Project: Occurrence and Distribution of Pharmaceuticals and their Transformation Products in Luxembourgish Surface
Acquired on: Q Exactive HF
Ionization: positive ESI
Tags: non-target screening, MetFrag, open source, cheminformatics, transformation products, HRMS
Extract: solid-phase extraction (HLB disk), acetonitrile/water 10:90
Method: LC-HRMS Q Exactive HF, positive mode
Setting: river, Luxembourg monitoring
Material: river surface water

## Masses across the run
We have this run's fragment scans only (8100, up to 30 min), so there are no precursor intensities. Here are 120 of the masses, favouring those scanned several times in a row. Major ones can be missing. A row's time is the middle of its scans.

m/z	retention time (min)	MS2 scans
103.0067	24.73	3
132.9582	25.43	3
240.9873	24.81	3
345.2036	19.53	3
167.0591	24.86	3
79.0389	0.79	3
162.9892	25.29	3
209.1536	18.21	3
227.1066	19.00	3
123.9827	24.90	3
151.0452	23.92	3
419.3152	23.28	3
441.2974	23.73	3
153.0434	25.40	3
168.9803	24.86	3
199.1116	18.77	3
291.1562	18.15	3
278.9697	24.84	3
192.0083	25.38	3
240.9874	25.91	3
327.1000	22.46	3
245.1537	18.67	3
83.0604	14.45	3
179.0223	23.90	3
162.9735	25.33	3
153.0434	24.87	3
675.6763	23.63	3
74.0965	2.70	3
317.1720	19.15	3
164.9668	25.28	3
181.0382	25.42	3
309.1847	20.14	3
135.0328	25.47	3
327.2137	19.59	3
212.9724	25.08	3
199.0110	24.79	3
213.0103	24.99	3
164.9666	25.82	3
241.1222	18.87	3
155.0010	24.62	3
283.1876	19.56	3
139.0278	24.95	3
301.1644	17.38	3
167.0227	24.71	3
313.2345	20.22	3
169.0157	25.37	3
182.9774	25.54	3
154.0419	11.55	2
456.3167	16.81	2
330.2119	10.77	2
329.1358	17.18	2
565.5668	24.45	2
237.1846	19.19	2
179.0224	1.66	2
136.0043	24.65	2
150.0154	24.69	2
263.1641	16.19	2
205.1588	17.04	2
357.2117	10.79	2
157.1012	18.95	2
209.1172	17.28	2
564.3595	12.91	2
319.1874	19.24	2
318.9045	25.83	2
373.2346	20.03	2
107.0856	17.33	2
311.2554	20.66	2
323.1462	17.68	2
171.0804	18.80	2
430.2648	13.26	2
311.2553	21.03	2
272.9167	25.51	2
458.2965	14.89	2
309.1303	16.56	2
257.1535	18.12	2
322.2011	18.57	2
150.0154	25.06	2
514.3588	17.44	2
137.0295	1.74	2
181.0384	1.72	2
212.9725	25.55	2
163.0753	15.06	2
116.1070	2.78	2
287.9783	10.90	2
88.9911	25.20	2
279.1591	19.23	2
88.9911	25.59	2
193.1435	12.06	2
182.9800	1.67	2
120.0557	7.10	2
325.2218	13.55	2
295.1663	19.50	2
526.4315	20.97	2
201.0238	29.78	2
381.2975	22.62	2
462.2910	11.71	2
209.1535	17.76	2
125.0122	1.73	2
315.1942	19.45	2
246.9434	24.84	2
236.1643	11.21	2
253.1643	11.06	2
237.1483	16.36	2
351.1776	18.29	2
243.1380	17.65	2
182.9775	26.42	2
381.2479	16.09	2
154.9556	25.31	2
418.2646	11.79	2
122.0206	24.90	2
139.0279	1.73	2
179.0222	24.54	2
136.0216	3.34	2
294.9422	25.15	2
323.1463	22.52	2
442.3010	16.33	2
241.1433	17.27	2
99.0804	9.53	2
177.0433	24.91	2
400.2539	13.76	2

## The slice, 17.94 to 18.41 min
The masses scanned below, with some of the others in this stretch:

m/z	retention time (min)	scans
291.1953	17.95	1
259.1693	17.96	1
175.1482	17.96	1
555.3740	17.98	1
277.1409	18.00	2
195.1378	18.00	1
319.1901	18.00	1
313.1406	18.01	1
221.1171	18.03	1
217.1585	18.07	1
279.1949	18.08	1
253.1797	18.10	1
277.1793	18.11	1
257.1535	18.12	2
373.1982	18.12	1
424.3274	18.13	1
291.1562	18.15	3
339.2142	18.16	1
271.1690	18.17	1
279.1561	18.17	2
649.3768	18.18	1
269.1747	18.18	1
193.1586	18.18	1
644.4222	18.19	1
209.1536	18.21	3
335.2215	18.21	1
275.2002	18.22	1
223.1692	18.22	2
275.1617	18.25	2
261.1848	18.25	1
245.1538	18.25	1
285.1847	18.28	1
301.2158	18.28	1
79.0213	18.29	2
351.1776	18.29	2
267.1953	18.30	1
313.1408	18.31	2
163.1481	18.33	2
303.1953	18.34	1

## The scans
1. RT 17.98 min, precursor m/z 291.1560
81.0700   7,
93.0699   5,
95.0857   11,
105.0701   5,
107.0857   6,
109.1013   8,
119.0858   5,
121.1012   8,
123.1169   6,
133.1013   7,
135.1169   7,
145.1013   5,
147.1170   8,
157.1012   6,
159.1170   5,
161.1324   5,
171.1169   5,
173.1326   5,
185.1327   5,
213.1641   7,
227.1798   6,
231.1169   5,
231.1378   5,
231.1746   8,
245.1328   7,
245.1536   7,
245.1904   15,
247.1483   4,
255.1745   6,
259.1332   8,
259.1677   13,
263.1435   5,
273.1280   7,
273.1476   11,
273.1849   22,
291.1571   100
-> Best ion formula, uncertain: C15H24NaO4+. This ion alone may not settle the call.
Peaks:
- 81.0700 C6H9+
- 93.0699 C7H9+
- 95.0857 C7H11+
- 105.0701 C8H9+
- 107.0857 C8H11+
- 109.1013 C8H13+
- 119.0858 C9H11+
- 121.1012 C9H13+
- 123.1169 C9H15+
- 133.1013 C10H13+
- 135.1169 C10H15+
- 145.1013 C11H13+
- 147.1170 C11H15+
- 157.1012 C12H13+
- 159.1170 C12H15+
- 161.1324 C12H17+
- 171.1169 C13H15+
- 173.1326 C13H17+
- 185.1327 C14H17+
- 231.1378 C15H19O2+
- 291.1571 C15H24NaO4+ (precursor)

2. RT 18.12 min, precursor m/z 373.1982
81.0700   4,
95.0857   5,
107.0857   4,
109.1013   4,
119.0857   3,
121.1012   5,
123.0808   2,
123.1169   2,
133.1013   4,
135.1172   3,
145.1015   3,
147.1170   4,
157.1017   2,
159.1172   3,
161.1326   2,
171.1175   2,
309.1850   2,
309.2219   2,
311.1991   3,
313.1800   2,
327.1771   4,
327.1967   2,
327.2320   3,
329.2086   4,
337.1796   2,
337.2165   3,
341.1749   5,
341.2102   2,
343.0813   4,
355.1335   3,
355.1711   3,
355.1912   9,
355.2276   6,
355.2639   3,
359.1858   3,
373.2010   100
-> Ion C20H30NaO5+, likely [M+Na]+ of C20H30O5; structure open.
Peaks:
- 81.0700 C6H9+
- 95.0857 C7H11+
- 107.0857 C8H11+
- 109.1013 C8H13+
- 119.0857 C9H11+
- 121.1012 C9H13+
- 123.0808 C8H11O+
- 123.1169 C9H15+
- 133.1013 C10H13+
- 135.1172 C10H15+
- 145.1015 C11H13+
- 147.1170 C11H15+
- 157.1017 C12H13+
- 159.1172 C12H15+
- 161.1326 C12H17+
- 171.1175 C13H15+
- 311.1991 C19H28NaO2+ loss of CH2O3
- 313.1800 C20H25O3+
- 329.2086 C19H30NaO3+ loss of CO2
- 373.2010 C20H30NaO5+ (precursor)

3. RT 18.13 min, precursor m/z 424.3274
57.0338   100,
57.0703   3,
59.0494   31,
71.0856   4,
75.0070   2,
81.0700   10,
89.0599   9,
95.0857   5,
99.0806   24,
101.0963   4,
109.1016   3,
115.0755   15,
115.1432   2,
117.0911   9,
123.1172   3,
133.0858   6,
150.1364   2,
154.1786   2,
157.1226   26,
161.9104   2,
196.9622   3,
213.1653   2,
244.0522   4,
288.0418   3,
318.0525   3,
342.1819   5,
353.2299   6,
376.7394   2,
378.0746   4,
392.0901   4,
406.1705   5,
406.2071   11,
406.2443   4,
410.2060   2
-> Tentatively C=CCOCC(C)OCC(C)OCC(C)OCC(C)OCC(C)OCC(C)O (C21H42O7, [M+NH4]+). Class: Organooxygen compounds.
Structure candidates for C21H42O7 [M+NH4]+, most likely first:
- C=CCOCC(C)OCC(C)OCC(C)OCC(C)OCC(C)OCC(C)O: 0.58
- C=CCOC(C)COC(C)COC(C)COC(C)COC(C)COC(C)CO (in silico): 0.03
- other: 0.39
Peaks:
- 57.0338 C3H5O+
- 59.0494 C3H7O+
- 81.0700 C6H9+
- 89.0599 C4H9O2+
- 95.0857 C7H11+
- 99.0806 C6H11O+
- 115.0755 C6H11O2+
- 117.0911 C6H13O2+
- 133.0858 C6H13O3+
- 157.1226 C9H17O2+

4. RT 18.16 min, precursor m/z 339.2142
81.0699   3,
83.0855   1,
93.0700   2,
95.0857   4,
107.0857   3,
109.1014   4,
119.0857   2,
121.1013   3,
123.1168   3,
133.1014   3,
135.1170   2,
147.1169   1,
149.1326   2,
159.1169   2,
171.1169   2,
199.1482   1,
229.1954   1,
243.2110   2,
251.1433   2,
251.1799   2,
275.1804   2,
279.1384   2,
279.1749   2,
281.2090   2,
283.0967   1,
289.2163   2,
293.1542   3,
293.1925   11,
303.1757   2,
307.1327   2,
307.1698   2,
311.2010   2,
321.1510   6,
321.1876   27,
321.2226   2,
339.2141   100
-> Small ions: 171.1169 C13H15+, 159.1169 C12H15+, 149.1326 C11H17+, 147.1169 C11H15+, 135.1170 C10H15+, 133.1014 C10H13+, 123.1168 C9H15+, 121.1013 C9H13+, 119.0857 C9H11+, 109.1014 C8H13+, 107.0857 C8H11+, 95.0857 C7H11+, 93.0700 C7H9+, 83.0855 C6H11+, 81.0699 C6H9+.

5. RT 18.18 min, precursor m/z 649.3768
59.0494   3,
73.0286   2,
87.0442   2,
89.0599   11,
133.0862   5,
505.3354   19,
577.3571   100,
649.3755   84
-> Ion C30H58NaO13+, likely [M+Na]+ of C30H58O13; structure open. Class: Carboxylic acids and derivatives.
Structure candidates for C30H58O13 [M+Na]+, most likely first:
- CCCCCCCCC(=O)OCCOCCOCCOCCOCCOCCOCCOCCOCCOCCC(=O)O: 0.12
- other: 0.88
Peaks:
- 89.0599 C4H9O2+
- 133.0862 C6H13O3+
- 505.3354 C24H50NaO9+
- 649.3755 C30H58NaO13+ (precursor)

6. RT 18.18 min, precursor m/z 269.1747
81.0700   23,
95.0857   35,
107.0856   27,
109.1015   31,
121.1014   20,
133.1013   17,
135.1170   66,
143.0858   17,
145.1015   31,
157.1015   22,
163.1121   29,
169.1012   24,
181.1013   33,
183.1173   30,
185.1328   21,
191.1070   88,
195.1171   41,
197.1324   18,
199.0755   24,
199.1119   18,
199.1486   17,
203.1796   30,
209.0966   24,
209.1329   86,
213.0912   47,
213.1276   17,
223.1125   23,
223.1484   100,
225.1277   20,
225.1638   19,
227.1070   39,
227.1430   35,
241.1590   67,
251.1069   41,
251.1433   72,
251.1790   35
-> Ion formula C15H25O4+; adduct and structure open. This ion alone may not settle the call.

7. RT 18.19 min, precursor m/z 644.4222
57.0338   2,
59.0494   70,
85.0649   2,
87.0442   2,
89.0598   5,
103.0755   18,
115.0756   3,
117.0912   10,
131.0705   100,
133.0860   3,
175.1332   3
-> Appears at about the same time as scan 5, and the two masses fit one molecule, C30H58O13, as [M+Na]+ there and [M+NH4]+ here. The ion is then C30H62NO13+.
Peaks:
- 59.0494 C3H7O+
- 89.0598 C4H9O2+
- 103.0755 C5H11O2+
- 117.0912 C6H13O2+
- 131.0705 C6H11O3+

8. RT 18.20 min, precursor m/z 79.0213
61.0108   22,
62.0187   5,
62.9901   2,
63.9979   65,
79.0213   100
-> C2H6OS, seen as [M+H]+; assigned to Dimethyl sulfoxide, C[S+](C)[O-].
Structure candidates for C2H6OS [M+H]+, most likely first:
- Dimethyl sulfoxide, C[S+](C)[O-]: 0.90
- other: 0.10
Peaks:
- 61.0108 C2H5S+ loss of H2O
- 79.0213 C2H7OS+ (precursor)

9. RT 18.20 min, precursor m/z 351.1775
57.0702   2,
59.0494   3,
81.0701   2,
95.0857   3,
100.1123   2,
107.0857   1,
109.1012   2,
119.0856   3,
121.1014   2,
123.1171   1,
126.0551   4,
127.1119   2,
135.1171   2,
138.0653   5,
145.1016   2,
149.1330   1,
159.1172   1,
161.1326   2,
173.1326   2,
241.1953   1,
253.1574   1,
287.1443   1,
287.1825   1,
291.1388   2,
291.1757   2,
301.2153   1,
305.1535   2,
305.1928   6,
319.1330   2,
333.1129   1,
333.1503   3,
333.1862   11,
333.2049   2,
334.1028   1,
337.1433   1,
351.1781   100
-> Best ion formula, uncertain: C17H28NaO6+. This ion alone may not settle the call.

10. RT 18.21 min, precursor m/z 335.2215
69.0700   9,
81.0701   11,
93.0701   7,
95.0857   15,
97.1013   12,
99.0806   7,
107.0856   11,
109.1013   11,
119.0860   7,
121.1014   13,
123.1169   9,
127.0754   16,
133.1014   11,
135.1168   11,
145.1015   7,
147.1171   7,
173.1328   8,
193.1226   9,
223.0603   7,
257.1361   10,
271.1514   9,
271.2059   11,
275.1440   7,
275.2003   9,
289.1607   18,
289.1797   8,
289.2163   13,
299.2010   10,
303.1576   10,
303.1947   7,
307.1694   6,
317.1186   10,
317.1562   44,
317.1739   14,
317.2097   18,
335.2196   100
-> Precursor loses 2 H2O to 299.2010, CH2O2 to 289.2163, C2H4O2 to 275.2003, CH2O2 + H2O to 271.2059. Small ions: 173.1328 C13H17+, 147.1171 C11H15+, 145.1015 C11H13+, 135.1168 C10H15+, 133.1014 C10H13+, 127.0754 C7H11O2+, 123.1169 C9H15+, 121.1014 C9H13+, 119.0860 C9H11+, 109.1013 C8H13+, 107.0856 C8H11+, 99.0806 C6H11O+, 97.1013 C7H13+, 95.0857 C7H11+, 93.0701 C7H9+, 81.0701 C6H9+, 69.0700 C5H9+.

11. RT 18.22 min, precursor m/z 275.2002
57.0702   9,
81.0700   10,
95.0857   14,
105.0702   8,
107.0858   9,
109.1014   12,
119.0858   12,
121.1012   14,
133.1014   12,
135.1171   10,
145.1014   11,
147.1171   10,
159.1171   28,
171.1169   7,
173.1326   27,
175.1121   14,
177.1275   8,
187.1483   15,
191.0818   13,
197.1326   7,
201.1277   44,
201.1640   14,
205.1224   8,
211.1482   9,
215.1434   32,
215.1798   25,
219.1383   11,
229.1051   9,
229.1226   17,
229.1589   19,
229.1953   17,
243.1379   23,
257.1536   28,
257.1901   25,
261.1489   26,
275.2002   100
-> Ion formula C18H27O2+; adduct and structure open.
Peaks:
- 57.0702 C4H9+
- 81.0700 C6H9+
- 95.0857 C7H11+
- 105.0702 C8H9+
- 107.0858 C8H11+
- 109.1014 C8H13+
- 119.0858 C9H11+
- 121.1012 C9H13+
- 133.1014 C10H13+
- 135.1171 C10H15+
- 145.1014 C11H13+
- 147.1171 C11H15+
- 159.1171 C12H15+
- 171.1169 C13H15+
- 173.1326 C13H17+
- 175.1121 C12H15O+
- 177.1275 C12H17O+ loss of C6H10O
- 187.1483 C14H19+ loss of C4H8O2
- 197.1326 C15H17+
- 201.1277 C14H17O+ loss of C4H10O
- 201.1640 C15H21+ loss of C3H6O2
- 205.1224 C13H17O2+ loss of C5H10
- 211.1482 C16H19+
- 215.1434 C15H19O+ loss of C3H8O
- 215.1798 C16H23+ loss of C2H4O2
- 219.1383 C14H19O2+ loss of C4H8
- 229.1589 C16H21O+ loss of C2H6O
- 229.1953 C17H25+ loss of CH2O2
- 257.1901 C18H25O+ loss of H2O
- 275.2002 C18H27O2+ (precursor)

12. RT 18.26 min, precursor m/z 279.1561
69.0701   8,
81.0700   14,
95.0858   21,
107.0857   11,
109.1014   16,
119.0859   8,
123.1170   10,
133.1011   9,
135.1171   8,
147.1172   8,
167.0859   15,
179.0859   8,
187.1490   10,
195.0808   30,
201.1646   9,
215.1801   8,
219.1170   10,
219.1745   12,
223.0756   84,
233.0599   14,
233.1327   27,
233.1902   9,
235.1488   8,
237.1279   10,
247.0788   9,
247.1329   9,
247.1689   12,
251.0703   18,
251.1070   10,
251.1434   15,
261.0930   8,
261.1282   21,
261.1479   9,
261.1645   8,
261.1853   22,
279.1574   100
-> Best ion formula, uncertain: C14H24NaO4+. This ion alone may not settle the call.

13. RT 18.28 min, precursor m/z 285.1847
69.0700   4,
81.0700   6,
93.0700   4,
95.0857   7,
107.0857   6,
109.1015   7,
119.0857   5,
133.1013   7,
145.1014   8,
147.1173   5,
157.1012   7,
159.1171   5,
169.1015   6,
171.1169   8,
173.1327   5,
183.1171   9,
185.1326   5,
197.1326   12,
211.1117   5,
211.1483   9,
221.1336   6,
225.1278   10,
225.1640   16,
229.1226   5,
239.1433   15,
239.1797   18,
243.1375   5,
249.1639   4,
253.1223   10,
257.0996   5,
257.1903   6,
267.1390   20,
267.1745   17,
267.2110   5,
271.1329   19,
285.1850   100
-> Ion formula C19H25O2+; adduct and structure open.
Peaks:
- 69.0700 C5H9+
- 81.0700 C6H9+
- 93.0700 C7H9+
- 95.0857 C7H11+
- 107.0857 C8H11+
- 109.1015 C8H13+
- 119.0857 C9H11+
- 133.1013 C10H13+
- 145.1014 C11H13+
- 147.1173 C11H15+
- 157.1012 C12H13+
- 159.1171 C12H15+
- 169.1015 C13H13+
- 171.1169 C13H15+
- 173.1327 C13H17+
- 183.1171 C14H15+
- 185.1326 C14H17+
- 197.1326 C15H17+ loss of C4H8O2
- 211.1117 C15H15O+ loss of C4H10O
- 211.1483 C16H19+ loss of C3H6O2
- 221.1336 C17H17+
- 225.1278 C16H17O+ loss of C3H8O
- 225.1640 C17H21+ loss of C2H4O2
- 229.1226 C15H17O2+ loss of C4H8
- 239.1433 C17H19O+ loss of C2H6O
- 239.1797 C18H23+ loss of CH2O2
- 243.1375 C16H19O2+ loss of C3H6
- 249.1639 C19H21+ loss of 2 H2O
- 257.1903 C18H25O+ loss of CO
- 267.1745 C19H23O+ loss of H2O
- 285.1850 C19H25O2+ (precursor)

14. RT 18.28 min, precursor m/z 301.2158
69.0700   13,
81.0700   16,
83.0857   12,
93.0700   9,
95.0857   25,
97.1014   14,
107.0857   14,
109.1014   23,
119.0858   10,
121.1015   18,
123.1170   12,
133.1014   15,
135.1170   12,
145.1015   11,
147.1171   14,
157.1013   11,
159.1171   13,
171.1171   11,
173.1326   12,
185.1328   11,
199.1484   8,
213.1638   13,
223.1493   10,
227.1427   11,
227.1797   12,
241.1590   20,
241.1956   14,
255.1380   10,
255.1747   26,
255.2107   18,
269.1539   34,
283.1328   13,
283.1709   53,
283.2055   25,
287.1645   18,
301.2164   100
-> Ion formula C20H29O2+; adduct and structure open.
Peaks:
- 69.0700 C5H9+
- 81.0700 C6H9+
- 83.0857 C6H11+
- 93.0700 C7H9+
- 95.0857 C7H11+
- 97.1014 C7H13+
- 107.0857 C8H11+
- 109.1014 C8H13+
- 119.0858 C9H11+
- 121.1015 C9H13+
- 123.1170 C9H15+
- 133.1014 C10H13+
- 135.1170 C10H15+
- 145.1015 C11H13+
- 147.1171 C11H15+
- 157.1013 C12H13+
- 159.1171 C12H15+
- 171.1171 C13H15+
- 173.1326 C13H17+
- 185.1328 C14H17+
- 199.1484 C15H19+
- 213.1638 C16H21+ loss of C4H8O2
- 223.1493 C17H19+
- 227.1427 C16H19O+ loss of C4H10O
- 227.1797 C17H23+ loss of C3H6O2
- 241.1590 C17H21O+ loss of C3H8O
- 241.1956 C18H25+ loss of C2H4O2
- 255.1747 C18H23O+ loss of C2H6O
- 255.2107 C19H27+ loss of CH2O2
- 283.2055 C20H27O+ loss of H2O
- 301.2164 C20H29O2+ (precursor)

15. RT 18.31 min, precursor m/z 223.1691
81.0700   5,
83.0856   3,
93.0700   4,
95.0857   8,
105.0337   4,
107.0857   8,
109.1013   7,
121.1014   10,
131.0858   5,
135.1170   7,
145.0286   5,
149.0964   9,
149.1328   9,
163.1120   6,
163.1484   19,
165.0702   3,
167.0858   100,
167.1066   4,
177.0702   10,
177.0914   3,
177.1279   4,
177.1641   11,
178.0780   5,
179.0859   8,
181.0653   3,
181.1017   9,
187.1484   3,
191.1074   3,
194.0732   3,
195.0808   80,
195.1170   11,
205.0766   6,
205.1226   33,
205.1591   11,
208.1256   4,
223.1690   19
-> Best ion formula, uncertain: C14H23O2+. Some main peaks are unassigned, so the spectrum may be mixed.

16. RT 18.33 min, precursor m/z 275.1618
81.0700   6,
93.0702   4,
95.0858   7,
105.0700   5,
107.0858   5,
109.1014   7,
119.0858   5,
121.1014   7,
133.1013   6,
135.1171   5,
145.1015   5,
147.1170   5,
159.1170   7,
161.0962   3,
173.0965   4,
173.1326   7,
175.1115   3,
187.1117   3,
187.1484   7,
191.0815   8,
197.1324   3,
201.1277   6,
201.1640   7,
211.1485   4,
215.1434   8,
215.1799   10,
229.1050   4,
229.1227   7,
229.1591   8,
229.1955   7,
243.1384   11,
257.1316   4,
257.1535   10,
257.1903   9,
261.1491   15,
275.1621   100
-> Ion C15H24NaO3+, likely [M+Na]+ of C15H24O3; structure open. This ion alone may not settle the call.
Peaks:
- 81.0700 C6H9+
- 93.0702 C7H9+
- 95.0858 C7H11+
- 105.0700 C8H9+
- 107.0858 C8H11+
- 109.1014 C8H13+
- 119.0858 C9H11+
- 121.1014 C9H13+
- 133.1013 C10H13+
- 135.1171 C10H15+
- 145.1015 C11H13+
- 147.1170 C11H15+
- 159.1170 C12H15+
- 161.0962 C11H13O+
- 173.0965 C12H13O+
- 173.1326 C13H17+
- 175.1115 C12H15O+
- 187.1117 C13H15O+
- 187.1484 C14H19+
- 197.1324 C15H17+
- 201.1277 C14H17O+
- 201.1640 C15H21+
- 215.1434 C15H19O+
- 275.1621 C15H24NaO3+ (precursor)

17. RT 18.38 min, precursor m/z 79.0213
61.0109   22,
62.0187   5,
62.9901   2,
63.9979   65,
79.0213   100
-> C2H6OS, seen as [M+H]+; assigned to Dimethyl sulfoxide, C[S+](C)[O-].
Structure candidates for C2H6OS [M+H]+, most likely first:
- Dimethyl sulfoxide, C[S+](C)[O-]: 0.90
- other: 0.10
Peaks:
- 61.0109 C2H5S+ loss of H2O
- 79.0213 C2H7OS+ (precursor)

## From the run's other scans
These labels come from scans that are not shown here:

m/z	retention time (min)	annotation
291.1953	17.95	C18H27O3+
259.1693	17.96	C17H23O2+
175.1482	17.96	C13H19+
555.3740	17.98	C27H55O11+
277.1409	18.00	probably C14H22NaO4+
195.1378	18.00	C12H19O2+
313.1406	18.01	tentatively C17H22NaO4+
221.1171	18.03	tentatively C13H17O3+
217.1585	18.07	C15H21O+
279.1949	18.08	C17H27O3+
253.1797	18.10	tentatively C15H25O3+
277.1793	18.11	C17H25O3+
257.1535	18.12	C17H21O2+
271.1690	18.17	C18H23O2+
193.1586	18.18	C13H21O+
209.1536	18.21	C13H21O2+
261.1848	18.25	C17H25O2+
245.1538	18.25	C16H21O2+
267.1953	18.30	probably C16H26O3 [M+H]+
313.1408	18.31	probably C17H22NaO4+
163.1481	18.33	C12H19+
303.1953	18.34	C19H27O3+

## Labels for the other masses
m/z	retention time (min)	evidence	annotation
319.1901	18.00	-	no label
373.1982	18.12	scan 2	probably C20H30O5 [M+Na]+
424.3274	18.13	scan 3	tentatively C=CCOCC(C)OCC(C)OCC(C)OCC(C)OCC(C)OCC(C)O, C21H42O7 [M+NH4]+, usually a lab contaminant
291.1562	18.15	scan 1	tentatively C15H24NaO4+
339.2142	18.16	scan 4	no label
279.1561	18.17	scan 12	tentatively C14H24NaO4+
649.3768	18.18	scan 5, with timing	probably [M+Na]+ of the molecule that gives 644.4222 (C30H58O13)
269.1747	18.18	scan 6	probably C15H25O4+
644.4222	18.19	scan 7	probably C30H58O13 [M+NH4]+
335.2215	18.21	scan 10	no label
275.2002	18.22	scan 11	C18H27O2+
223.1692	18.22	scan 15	tentatively C14H23O2+ (the spectrum may be mixed)
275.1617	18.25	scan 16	probably C15H24O3 [M+Na]+
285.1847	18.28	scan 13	C19H25O2+
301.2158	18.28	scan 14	C20H29O2+
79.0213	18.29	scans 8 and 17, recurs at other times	Dimethyl sulfoxide, C2H6OS [M+H]+, usually a lab contaminant (perhaps background, or a peak's tail)
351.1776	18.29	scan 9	tentatively C17H28NaO6+

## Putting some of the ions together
- At 18.19 min, 2 masses probably come from one molecule, C30H58O13: 644.4222 [M+NH4]+ and 649.3768 [M+Na]+.